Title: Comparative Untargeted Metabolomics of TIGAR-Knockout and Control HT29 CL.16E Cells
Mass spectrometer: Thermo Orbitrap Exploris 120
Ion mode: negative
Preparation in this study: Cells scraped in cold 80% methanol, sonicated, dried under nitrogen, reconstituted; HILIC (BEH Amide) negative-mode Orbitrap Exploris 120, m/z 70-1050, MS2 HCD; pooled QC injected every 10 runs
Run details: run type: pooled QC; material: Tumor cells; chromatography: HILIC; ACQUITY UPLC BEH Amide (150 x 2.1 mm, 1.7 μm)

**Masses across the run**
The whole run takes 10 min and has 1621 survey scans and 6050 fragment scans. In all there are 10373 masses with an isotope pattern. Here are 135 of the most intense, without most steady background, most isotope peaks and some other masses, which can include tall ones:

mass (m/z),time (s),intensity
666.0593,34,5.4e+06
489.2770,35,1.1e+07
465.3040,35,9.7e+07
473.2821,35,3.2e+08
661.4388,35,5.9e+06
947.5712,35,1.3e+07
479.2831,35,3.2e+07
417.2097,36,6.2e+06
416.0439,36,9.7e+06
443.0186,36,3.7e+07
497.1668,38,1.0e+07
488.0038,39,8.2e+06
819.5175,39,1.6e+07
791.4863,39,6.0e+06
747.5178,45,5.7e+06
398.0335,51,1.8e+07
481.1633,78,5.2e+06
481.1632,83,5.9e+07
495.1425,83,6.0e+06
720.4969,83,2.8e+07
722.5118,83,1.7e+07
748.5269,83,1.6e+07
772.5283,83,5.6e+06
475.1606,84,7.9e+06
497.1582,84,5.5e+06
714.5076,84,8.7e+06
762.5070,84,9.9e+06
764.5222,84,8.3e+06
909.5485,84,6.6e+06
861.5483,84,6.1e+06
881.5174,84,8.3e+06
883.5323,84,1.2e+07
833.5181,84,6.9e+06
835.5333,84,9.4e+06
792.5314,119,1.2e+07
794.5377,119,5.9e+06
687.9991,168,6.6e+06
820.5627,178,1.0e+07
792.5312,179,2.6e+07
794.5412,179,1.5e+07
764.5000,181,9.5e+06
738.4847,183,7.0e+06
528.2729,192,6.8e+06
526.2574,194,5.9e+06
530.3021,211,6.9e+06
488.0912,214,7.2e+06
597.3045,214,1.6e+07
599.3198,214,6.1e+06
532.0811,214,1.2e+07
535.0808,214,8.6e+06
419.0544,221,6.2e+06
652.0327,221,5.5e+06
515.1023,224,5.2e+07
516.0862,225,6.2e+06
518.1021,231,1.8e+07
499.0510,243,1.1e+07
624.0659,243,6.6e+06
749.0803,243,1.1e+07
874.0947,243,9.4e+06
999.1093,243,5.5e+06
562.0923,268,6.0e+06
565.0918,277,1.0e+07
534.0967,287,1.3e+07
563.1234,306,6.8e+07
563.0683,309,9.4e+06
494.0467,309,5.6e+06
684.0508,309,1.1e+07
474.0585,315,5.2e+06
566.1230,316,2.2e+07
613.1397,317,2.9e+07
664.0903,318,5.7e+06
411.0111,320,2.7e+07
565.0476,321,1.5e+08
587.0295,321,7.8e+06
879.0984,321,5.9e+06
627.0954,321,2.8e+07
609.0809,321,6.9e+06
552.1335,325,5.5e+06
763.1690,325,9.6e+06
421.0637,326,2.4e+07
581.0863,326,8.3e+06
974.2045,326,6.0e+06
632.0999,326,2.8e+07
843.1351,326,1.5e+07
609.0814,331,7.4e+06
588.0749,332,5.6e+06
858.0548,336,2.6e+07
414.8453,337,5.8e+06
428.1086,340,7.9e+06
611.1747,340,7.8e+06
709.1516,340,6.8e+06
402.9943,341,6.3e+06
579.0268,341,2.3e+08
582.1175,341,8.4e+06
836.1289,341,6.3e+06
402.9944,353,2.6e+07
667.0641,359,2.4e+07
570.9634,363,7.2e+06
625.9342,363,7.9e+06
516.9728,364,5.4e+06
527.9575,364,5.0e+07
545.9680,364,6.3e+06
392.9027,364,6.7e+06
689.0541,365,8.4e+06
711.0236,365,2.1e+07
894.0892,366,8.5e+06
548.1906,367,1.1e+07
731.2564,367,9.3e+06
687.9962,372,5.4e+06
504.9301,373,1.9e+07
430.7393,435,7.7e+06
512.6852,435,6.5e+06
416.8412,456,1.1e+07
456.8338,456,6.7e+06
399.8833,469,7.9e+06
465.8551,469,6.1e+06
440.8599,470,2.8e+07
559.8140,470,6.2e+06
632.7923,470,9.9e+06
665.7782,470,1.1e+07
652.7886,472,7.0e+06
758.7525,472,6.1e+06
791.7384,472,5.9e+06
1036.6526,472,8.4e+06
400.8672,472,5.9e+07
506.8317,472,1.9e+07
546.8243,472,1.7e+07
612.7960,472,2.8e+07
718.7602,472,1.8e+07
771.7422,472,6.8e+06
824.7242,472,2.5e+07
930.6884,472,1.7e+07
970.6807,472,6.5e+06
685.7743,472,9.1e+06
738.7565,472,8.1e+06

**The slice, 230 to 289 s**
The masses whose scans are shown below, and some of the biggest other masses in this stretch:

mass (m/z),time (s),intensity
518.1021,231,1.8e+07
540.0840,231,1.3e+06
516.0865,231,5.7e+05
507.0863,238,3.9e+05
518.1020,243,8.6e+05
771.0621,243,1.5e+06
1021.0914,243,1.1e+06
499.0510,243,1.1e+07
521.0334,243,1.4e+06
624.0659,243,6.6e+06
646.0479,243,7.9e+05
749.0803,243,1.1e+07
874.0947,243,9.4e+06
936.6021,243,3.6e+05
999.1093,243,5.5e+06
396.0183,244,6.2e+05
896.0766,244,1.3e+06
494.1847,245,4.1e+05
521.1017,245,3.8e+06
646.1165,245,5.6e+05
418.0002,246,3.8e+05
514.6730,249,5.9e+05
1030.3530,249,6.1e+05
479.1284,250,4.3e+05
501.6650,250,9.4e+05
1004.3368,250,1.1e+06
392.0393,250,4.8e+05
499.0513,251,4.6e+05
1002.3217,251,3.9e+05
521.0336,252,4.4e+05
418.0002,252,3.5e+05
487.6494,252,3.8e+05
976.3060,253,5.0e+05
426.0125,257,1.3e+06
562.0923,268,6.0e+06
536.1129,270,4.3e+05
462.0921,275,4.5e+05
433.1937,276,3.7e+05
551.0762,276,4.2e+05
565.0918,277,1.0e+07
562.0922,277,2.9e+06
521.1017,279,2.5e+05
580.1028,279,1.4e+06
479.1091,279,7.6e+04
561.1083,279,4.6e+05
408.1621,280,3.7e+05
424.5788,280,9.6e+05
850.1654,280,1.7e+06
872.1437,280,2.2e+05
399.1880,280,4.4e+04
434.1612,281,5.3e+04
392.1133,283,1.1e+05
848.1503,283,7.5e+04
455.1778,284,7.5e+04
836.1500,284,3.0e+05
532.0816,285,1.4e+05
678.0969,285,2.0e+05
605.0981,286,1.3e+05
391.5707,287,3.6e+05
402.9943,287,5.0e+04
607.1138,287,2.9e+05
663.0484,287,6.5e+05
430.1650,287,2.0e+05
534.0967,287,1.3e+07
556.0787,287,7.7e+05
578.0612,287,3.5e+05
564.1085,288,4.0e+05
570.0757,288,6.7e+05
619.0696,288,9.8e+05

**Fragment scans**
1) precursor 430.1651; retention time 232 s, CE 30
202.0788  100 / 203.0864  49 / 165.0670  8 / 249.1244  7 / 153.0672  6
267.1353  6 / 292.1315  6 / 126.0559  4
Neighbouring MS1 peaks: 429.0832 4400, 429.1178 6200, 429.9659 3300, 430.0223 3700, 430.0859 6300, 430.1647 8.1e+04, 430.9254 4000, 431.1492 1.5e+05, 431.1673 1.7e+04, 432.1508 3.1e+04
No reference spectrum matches. Formula candidates: C18H28N3O7S- 0.43.

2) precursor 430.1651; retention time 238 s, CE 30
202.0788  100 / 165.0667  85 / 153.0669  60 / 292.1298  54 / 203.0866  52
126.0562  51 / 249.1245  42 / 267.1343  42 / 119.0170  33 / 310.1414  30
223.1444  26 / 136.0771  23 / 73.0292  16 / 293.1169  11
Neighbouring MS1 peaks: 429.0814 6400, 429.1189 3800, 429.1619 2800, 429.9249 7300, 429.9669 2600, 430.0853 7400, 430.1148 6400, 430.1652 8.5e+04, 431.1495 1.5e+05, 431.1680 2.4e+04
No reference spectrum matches. Formula candidates: C18H28N3O7S- 0.37.

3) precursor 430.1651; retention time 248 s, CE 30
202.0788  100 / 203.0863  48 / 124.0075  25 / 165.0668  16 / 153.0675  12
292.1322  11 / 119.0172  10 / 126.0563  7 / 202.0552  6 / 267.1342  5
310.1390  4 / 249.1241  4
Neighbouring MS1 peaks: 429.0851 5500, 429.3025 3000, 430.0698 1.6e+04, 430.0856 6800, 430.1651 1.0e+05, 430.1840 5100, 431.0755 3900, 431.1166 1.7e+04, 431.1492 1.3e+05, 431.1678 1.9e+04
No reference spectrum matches. Formula candidates: C18H28N3O7S- 0.29.

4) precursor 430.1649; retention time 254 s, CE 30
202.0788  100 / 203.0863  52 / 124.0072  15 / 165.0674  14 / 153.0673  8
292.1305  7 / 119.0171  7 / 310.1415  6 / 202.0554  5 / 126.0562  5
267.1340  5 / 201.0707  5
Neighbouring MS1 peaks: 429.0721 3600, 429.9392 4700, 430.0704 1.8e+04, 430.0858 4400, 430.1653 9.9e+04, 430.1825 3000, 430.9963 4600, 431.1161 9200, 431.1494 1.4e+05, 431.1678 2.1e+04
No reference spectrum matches. Formula candidates: C18H28N3O7S- 0.33.

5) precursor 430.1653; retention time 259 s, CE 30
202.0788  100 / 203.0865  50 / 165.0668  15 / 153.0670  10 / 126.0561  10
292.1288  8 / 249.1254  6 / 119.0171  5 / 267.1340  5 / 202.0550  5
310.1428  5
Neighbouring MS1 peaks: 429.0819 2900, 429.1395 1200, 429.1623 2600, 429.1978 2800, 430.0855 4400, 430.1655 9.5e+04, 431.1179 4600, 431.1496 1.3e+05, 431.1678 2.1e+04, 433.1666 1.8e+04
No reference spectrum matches. Formula candidates: C18H28N3O7S- 0.67. Top candidate: [M-H]- of C18H29N3O7S. Assuming C18H28N3O7S-: assigned ions: 267.1340 C13H19N2O4-, 249.1254 C13H17N2O3-, 202.0550 C8H12NO3S-, 165.0668 C8H9N2O2-, 153.0670 C7H9N2O2-, 126.0561 C6H8NO2-, 119.0171 C4H7O2S-.

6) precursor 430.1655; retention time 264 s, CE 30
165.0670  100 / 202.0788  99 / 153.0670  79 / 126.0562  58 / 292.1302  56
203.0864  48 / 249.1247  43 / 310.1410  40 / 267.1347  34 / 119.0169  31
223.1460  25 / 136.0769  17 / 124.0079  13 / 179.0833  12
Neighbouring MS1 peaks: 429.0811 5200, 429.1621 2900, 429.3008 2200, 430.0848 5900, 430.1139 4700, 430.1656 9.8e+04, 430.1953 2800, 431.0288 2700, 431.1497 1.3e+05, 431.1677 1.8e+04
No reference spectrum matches. Formula candidates: C18H28N3O7S- 0.40.

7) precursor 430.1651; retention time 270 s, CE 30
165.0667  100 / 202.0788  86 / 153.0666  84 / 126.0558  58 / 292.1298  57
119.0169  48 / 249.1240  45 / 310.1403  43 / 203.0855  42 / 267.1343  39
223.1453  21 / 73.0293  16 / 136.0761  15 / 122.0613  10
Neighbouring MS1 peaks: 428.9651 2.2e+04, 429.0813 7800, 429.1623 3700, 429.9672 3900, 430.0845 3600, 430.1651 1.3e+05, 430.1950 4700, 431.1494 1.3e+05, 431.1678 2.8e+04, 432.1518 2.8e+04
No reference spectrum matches. Formula candidates: C18H28N3O7S- 0.73. Top candidate: [M-H]- of C18H29N3O7S. Assuming C18H28N3O7S-: peaks explained: 310.1403 C14H20N3O5-, 292.1298 C14H18N3O4-, 267.1343 C13H19N2O4-, 249.1240 C13H17N2O3-, 223.1453 C12H19N2O2-, 165.0667 C8H9N2O2-, 153.0666 C7H9N2O2-, 136.0761 C8H10NO-, 126.0558 C6H8NO2-, 122.0613 C7H8NO-, 119.0169 C4H7O2S-, 73.0293 C3H5O2-.

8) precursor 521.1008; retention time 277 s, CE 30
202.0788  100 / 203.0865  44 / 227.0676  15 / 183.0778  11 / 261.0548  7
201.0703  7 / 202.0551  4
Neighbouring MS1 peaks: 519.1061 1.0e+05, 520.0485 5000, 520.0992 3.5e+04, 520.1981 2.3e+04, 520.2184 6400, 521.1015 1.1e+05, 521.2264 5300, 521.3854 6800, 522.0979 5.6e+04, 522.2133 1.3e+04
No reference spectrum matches. Formula candidates: C17H21N4O15- 0.09.

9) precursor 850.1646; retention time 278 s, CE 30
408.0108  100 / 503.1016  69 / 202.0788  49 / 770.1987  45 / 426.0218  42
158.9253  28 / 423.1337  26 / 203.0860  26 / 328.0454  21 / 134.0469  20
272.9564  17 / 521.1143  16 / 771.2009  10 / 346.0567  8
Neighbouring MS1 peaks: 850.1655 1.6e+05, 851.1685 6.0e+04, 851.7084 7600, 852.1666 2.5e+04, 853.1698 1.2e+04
Composition C26H43N7O17P3S-; not identified further.
Annotated peaks: m/z 134.0469 C5H4N5- | m/z 770.1987 C26H42N7O14P2S- (HPO3 lost)

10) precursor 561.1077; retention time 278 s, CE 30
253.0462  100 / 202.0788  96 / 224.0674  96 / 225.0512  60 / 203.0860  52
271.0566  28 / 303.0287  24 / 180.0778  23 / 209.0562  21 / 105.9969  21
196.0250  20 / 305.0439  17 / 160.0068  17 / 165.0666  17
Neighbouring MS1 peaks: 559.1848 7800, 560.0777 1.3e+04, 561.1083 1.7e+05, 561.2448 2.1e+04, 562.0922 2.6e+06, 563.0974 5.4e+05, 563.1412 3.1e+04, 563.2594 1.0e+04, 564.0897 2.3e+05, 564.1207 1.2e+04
Ion formula probably C19H25N6O10S2-. Another ion of the same compound would help confirm this.
Annotated peaks: m/z 105.9969 C2H4NO2S- | m/z 160.0068 C5H6NO3S- | m/z 165.0666 C8H9N2O2- | m/z 180.0778 C8H10N3O2- | m/z 209.0562 C9H9N2O4- | m/z 224.0674 C9H10N3O4- | m/z 225.0512 C9H9N2O5- | m/z 253.0462 C10H9N2O6- | m/z 271.0566 C10H11N2O7-

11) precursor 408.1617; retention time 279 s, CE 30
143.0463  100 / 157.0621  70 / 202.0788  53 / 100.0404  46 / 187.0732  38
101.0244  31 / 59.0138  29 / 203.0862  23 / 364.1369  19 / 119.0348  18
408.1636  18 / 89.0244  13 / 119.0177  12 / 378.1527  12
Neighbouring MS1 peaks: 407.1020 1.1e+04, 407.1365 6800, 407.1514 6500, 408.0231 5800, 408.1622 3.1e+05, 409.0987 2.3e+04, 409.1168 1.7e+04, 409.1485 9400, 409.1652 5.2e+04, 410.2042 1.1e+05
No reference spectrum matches. Formula: undetermined.

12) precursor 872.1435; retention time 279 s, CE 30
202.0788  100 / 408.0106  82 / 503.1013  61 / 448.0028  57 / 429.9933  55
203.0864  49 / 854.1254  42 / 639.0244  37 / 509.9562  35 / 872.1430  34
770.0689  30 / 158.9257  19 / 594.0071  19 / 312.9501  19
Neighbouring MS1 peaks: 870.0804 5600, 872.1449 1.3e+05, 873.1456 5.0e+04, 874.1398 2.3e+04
Tentatively pentanoyl-CoA, CCCCC(=O)SCCNC(=O)CCNC(=O)C(O)C(C)(C)COP(=O)(O)OP(=O)(O)OCC1OC(n2cnc3c(N)ncnc32)C(O)C1OP(=O)(O)O or a related isomer (C26H44N7O17P3S, [M+Na-2H]-). Another ion of the same compound would help confirm this.

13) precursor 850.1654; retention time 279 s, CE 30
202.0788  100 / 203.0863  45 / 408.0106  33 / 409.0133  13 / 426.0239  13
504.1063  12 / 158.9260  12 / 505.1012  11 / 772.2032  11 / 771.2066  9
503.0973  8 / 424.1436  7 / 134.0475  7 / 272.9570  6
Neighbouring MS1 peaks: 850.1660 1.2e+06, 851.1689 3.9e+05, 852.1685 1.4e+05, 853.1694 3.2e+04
Ion C26H43N7O17P3S-, likely [M-H]- of C26H44N7O17P3S; structure open.
Annotated peaks: m/z 134.0475 C5H4N5- | m/z 772.2032 C26H43N6O15P3-•
Structure candidates for C26H44N7O17P3S [M-H]-, most likely first: methylbutanoyl-CoA, CCC(C)C(=O)SCCNC(=O)CCNC(=O)C(O)C(C)(C)COP(=O)(O)OP(=O)(O)OCC1OC(n2cnc3c(N)ncnc32)C(O)C1OP(=O)(O)O, p=18% | pentanoyl-CoA, CCCCC(=O)SCCNC(=O)CCNC(=O)C(O)C(C)(C)COP(=O)(O)OP(=O)(O)OCC1OC(n2cnc3c(N)ncnc32)C(O)C1OP(=O)(O)O, p=10% | Pivalyl-Coenzyme A, CC(C)(C)C(=O)SCCNC(=O)CCNC(=O)C(O)C(C)(C)COP(=O)(O)OP(=O)(O)OCC1OC(n2cnc3c(N)ncnc32)C(O)C1OP(=O)(O)O, p=3% | isovaleryl-coenzyme A, CC(C)CC(=O)SCCNC(=O)CCNC(=O)C(O)C(C)(C)COP(=O)(O)OP(=O)(O)OCC1OC(n2cnc3c(N)ncnc32)C(O)C1OP(=O)(O)O, p=3% | something else, p=66%

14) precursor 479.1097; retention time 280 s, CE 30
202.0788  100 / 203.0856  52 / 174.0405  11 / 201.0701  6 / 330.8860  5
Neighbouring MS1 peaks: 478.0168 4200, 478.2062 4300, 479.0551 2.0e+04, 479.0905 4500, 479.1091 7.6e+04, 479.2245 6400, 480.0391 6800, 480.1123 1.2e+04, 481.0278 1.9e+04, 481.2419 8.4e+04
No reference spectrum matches. Formula: undetermined.

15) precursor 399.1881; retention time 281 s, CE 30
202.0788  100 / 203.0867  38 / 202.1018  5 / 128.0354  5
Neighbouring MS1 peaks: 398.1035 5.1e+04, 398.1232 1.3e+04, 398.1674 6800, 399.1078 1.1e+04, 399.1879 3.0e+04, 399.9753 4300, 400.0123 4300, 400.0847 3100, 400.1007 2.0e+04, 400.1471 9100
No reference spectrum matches. Formula candidates: C17H27N4O7- 0.12.

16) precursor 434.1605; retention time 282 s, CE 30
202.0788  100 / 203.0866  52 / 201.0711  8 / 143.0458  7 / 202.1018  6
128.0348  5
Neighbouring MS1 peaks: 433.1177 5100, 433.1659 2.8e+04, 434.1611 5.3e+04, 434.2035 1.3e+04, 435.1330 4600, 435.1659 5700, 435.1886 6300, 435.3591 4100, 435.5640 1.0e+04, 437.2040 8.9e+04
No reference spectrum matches. Formula candidates: C17H28N3O8S- 0.18.

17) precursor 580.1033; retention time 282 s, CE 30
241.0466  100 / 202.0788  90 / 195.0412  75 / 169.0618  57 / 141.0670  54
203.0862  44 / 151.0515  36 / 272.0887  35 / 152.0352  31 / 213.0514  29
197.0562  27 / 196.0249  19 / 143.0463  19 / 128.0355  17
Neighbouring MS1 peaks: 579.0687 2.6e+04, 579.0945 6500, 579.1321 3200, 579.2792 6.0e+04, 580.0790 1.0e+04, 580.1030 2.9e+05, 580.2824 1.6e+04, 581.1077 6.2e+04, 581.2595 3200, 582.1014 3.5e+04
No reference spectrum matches. Formula candidates: C16H27N3O18P- 0.16.

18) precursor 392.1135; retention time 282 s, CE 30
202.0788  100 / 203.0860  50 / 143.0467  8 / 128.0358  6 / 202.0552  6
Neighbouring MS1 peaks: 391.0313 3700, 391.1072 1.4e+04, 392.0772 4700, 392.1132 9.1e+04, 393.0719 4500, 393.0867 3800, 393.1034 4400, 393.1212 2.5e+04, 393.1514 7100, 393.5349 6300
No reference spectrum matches. Formula candidates: C14H22N3O8S- 0.55. Top candidate: [M-H]- of C14H23N3O8S. Assuming C14H22N3O8S-: assigned product ions: 202.0552 C8H12NO3S-, 143.0467 C5H7N2O3-, 128.0358 C5H6NO3-.

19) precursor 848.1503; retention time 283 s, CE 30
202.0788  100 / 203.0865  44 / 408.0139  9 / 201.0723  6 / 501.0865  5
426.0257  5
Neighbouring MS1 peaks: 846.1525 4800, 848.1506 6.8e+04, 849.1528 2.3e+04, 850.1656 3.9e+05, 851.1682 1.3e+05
Ion C26H41N7O17P3S-, likely [M-H]- of C26H42N7O17P3S; structure open.
Structure candidates for C26H42N7O17P3S [M-H]-, most likely first: pentenoyl-CoA, CCC=CC(=O)SCCNC(=O)CCNC(=O)C(O)C(C)(C)COP(=O)(O)OP(=O)(O)OCC1OC(n2cnc3c(N)ncnc32)C(O)C1OP(=O)(O)O, p=17% | methylcrotonyl-CoA, CC=C(C)C(=O)SCCNC(=O)CCNC(=O)C(O)C(C)(C)COP(=O)(O)OP(=O)(O)OCC1OC(n2cnc3c(N)ncnc32)C(O)C1OP(=O)(O)O, p=8% | 3-methylcrotonyl-coa, CC(C)=CC(=O)SCCNC(=O)CCNC(=O)C(O)C(C)(C)COP(=O)(O)OP(=O)(O)OCC1OC(n2cnc3c(N)ncnc32)C(O)C1OP(=O)(O)O, p=8% | CC=CCC(=O)SCCNC(=O)CCNC(=O)C(O)C(C)(C)COP(=O)(O)OP(=O)(O)OCC1OC(n2cnc3c(N)ncnc32)C(O)C1OP(=O)(O)O, p=4% | something else, p=63%

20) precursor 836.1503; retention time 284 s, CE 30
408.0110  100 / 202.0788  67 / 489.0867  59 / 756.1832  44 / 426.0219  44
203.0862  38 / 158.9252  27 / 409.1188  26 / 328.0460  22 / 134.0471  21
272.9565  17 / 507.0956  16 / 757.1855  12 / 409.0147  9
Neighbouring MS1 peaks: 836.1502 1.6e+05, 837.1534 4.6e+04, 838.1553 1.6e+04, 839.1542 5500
Composition C25H41N7O17P3S-; not identified further. Class: Fatty Acyls.
Annotated peaks: m/z 134.0471 C5H4N5- | m/z 756.1832 C25H40N7O14P2S- (HPO3 lost)

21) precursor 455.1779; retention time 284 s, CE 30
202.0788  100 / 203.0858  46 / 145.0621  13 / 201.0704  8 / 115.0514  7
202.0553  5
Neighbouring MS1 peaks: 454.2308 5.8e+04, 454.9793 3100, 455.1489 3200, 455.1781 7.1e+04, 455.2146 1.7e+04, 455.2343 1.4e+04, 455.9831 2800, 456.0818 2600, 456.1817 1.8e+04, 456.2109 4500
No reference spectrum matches. Formula candidates: C19H27N4O9- 0.51. Top candidate: [M-H]- of C19H28N4O9. Assuming C19H27N4O9-: fragments: 145.0621 C5H9N2O3-, 115.0514 C4H7N2O2-.

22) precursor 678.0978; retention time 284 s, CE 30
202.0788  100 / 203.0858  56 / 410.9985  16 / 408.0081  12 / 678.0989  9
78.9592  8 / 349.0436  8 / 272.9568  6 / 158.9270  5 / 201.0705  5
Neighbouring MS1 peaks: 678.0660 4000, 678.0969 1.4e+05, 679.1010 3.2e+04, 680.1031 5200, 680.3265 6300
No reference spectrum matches. Formula candidates: C20H30N3O19P2- 0.32.

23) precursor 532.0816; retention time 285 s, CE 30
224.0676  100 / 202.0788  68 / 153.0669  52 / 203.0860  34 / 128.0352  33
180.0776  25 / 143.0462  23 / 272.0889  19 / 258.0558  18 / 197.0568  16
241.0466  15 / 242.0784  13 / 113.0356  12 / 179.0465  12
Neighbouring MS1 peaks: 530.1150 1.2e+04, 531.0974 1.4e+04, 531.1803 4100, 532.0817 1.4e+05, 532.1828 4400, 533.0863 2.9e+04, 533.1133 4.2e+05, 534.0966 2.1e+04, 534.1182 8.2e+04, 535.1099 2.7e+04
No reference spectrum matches. Formula: undetermined.

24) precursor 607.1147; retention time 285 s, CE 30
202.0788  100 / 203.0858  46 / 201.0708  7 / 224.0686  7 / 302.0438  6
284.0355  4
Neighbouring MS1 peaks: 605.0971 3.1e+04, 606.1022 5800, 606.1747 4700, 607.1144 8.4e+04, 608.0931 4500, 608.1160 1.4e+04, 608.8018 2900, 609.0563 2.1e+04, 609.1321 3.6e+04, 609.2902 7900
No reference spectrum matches. Formula candidates: C17H28N4O18P- 0.09.

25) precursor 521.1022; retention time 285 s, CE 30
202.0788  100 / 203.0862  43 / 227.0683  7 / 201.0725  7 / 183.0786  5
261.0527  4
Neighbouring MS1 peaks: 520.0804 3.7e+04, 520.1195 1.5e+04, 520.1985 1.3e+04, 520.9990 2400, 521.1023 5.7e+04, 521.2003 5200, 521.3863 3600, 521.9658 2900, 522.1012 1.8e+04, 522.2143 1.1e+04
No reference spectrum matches. Formula candidates: C15H26N2O16P- 0.29.

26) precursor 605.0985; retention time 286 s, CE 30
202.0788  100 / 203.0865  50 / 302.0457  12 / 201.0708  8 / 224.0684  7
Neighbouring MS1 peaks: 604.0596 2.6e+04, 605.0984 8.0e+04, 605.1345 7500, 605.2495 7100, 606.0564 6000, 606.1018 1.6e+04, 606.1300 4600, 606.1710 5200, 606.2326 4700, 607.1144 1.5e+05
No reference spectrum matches. Formula candidates: C17H26N4O18P- 0.15.

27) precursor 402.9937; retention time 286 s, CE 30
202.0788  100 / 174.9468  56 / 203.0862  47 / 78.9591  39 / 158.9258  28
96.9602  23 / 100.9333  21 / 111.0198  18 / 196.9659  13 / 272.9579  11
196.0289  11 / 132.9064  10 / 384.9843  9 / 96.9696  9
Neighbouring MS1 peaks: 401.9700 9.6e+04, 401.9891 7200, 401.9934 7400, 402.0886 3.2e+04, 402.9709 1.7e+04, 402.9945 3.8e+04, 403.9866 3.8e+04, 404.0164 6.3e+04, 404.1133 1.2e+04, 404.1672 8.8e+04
Ion formula probably C9H13N2O12P2-. Some main peaks are unassigned, so the spectrum may be mixed.

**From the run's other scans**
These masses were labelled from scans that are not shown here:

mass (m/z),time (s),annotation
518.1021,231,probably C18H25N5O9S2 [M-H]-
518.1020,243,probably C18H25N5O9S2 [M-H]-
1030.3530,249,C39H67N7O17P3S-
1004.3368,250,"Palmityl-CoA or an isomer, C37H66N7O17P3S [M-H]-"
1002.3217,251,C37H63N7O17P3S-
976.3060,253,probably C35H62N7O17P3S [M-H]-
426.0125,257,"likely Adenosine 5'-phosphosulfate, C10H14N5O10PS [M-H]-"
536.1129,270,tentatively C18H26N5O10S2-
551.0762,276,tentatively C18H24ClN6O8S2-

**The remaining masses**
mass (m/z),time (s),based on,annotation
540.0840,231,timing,probably [M+Na-2H]- of the molecule that gives 518.1021 (C18H25N5O9S2)
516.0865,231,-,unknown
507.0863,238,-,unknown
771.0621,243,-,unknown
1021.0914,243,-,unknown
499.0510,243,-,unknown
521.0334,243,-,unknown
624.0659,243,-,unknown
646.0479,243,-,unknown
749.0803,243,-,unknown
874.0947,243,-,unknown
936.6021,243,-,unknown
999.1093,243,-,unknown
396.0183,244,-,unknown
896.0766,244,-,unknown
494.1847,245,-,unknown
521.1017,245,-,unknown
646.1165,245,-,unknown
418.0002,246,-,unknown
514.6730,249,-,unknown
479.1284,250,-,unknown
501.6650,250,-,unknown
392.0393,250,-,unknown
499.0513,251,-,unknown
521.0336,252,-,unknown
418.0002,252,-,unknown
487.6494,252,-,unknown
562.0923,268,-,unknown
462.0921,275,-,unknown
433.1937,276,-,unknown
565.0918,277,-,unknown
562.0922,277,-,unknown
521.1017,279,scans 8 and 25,unknown
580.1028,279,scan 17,unknown
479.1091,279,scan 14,unknown
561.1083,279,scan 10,tentatively C19H25N6O10S2-
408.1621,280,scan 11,unknown
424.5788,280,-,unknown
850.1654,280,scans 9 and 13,probably C26H44N7O17P3S [M-H]-
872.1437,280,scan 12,"tentatively pentanoyl-CoA or an isomer, C26H44N7O17P3S [M+Na-2H]-"
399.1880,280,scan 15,unknown
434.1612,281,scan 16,unknown
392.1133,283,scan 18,unknown
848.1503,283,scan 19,probably C26H42N7O17P3S [M-H]-
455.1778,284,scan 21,unknown
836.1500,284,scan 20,C25H41N7O17P3S-
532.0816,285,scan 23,unknown
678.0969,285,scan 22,unknown
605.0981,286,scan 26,unknown
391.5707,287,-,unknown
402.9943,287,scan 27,tentatively C9H13N2O12P2- (the spectrum may be mixed)
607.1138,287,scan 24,unknown
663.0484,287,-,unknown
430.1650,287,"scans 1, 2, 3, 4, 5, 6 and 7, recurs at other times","unknown (perhaps background, or a peak's tail)"
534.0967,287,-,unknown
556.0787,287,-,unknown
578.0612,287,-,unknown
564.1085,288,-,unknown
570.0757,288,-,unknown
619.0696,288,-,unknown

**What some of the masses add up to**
- At 231 s, 2 masses probably come from one molecule, C18H25N5O9S2: 518.1021 [M-H]- and 540.0840 [M+Na-2H]-.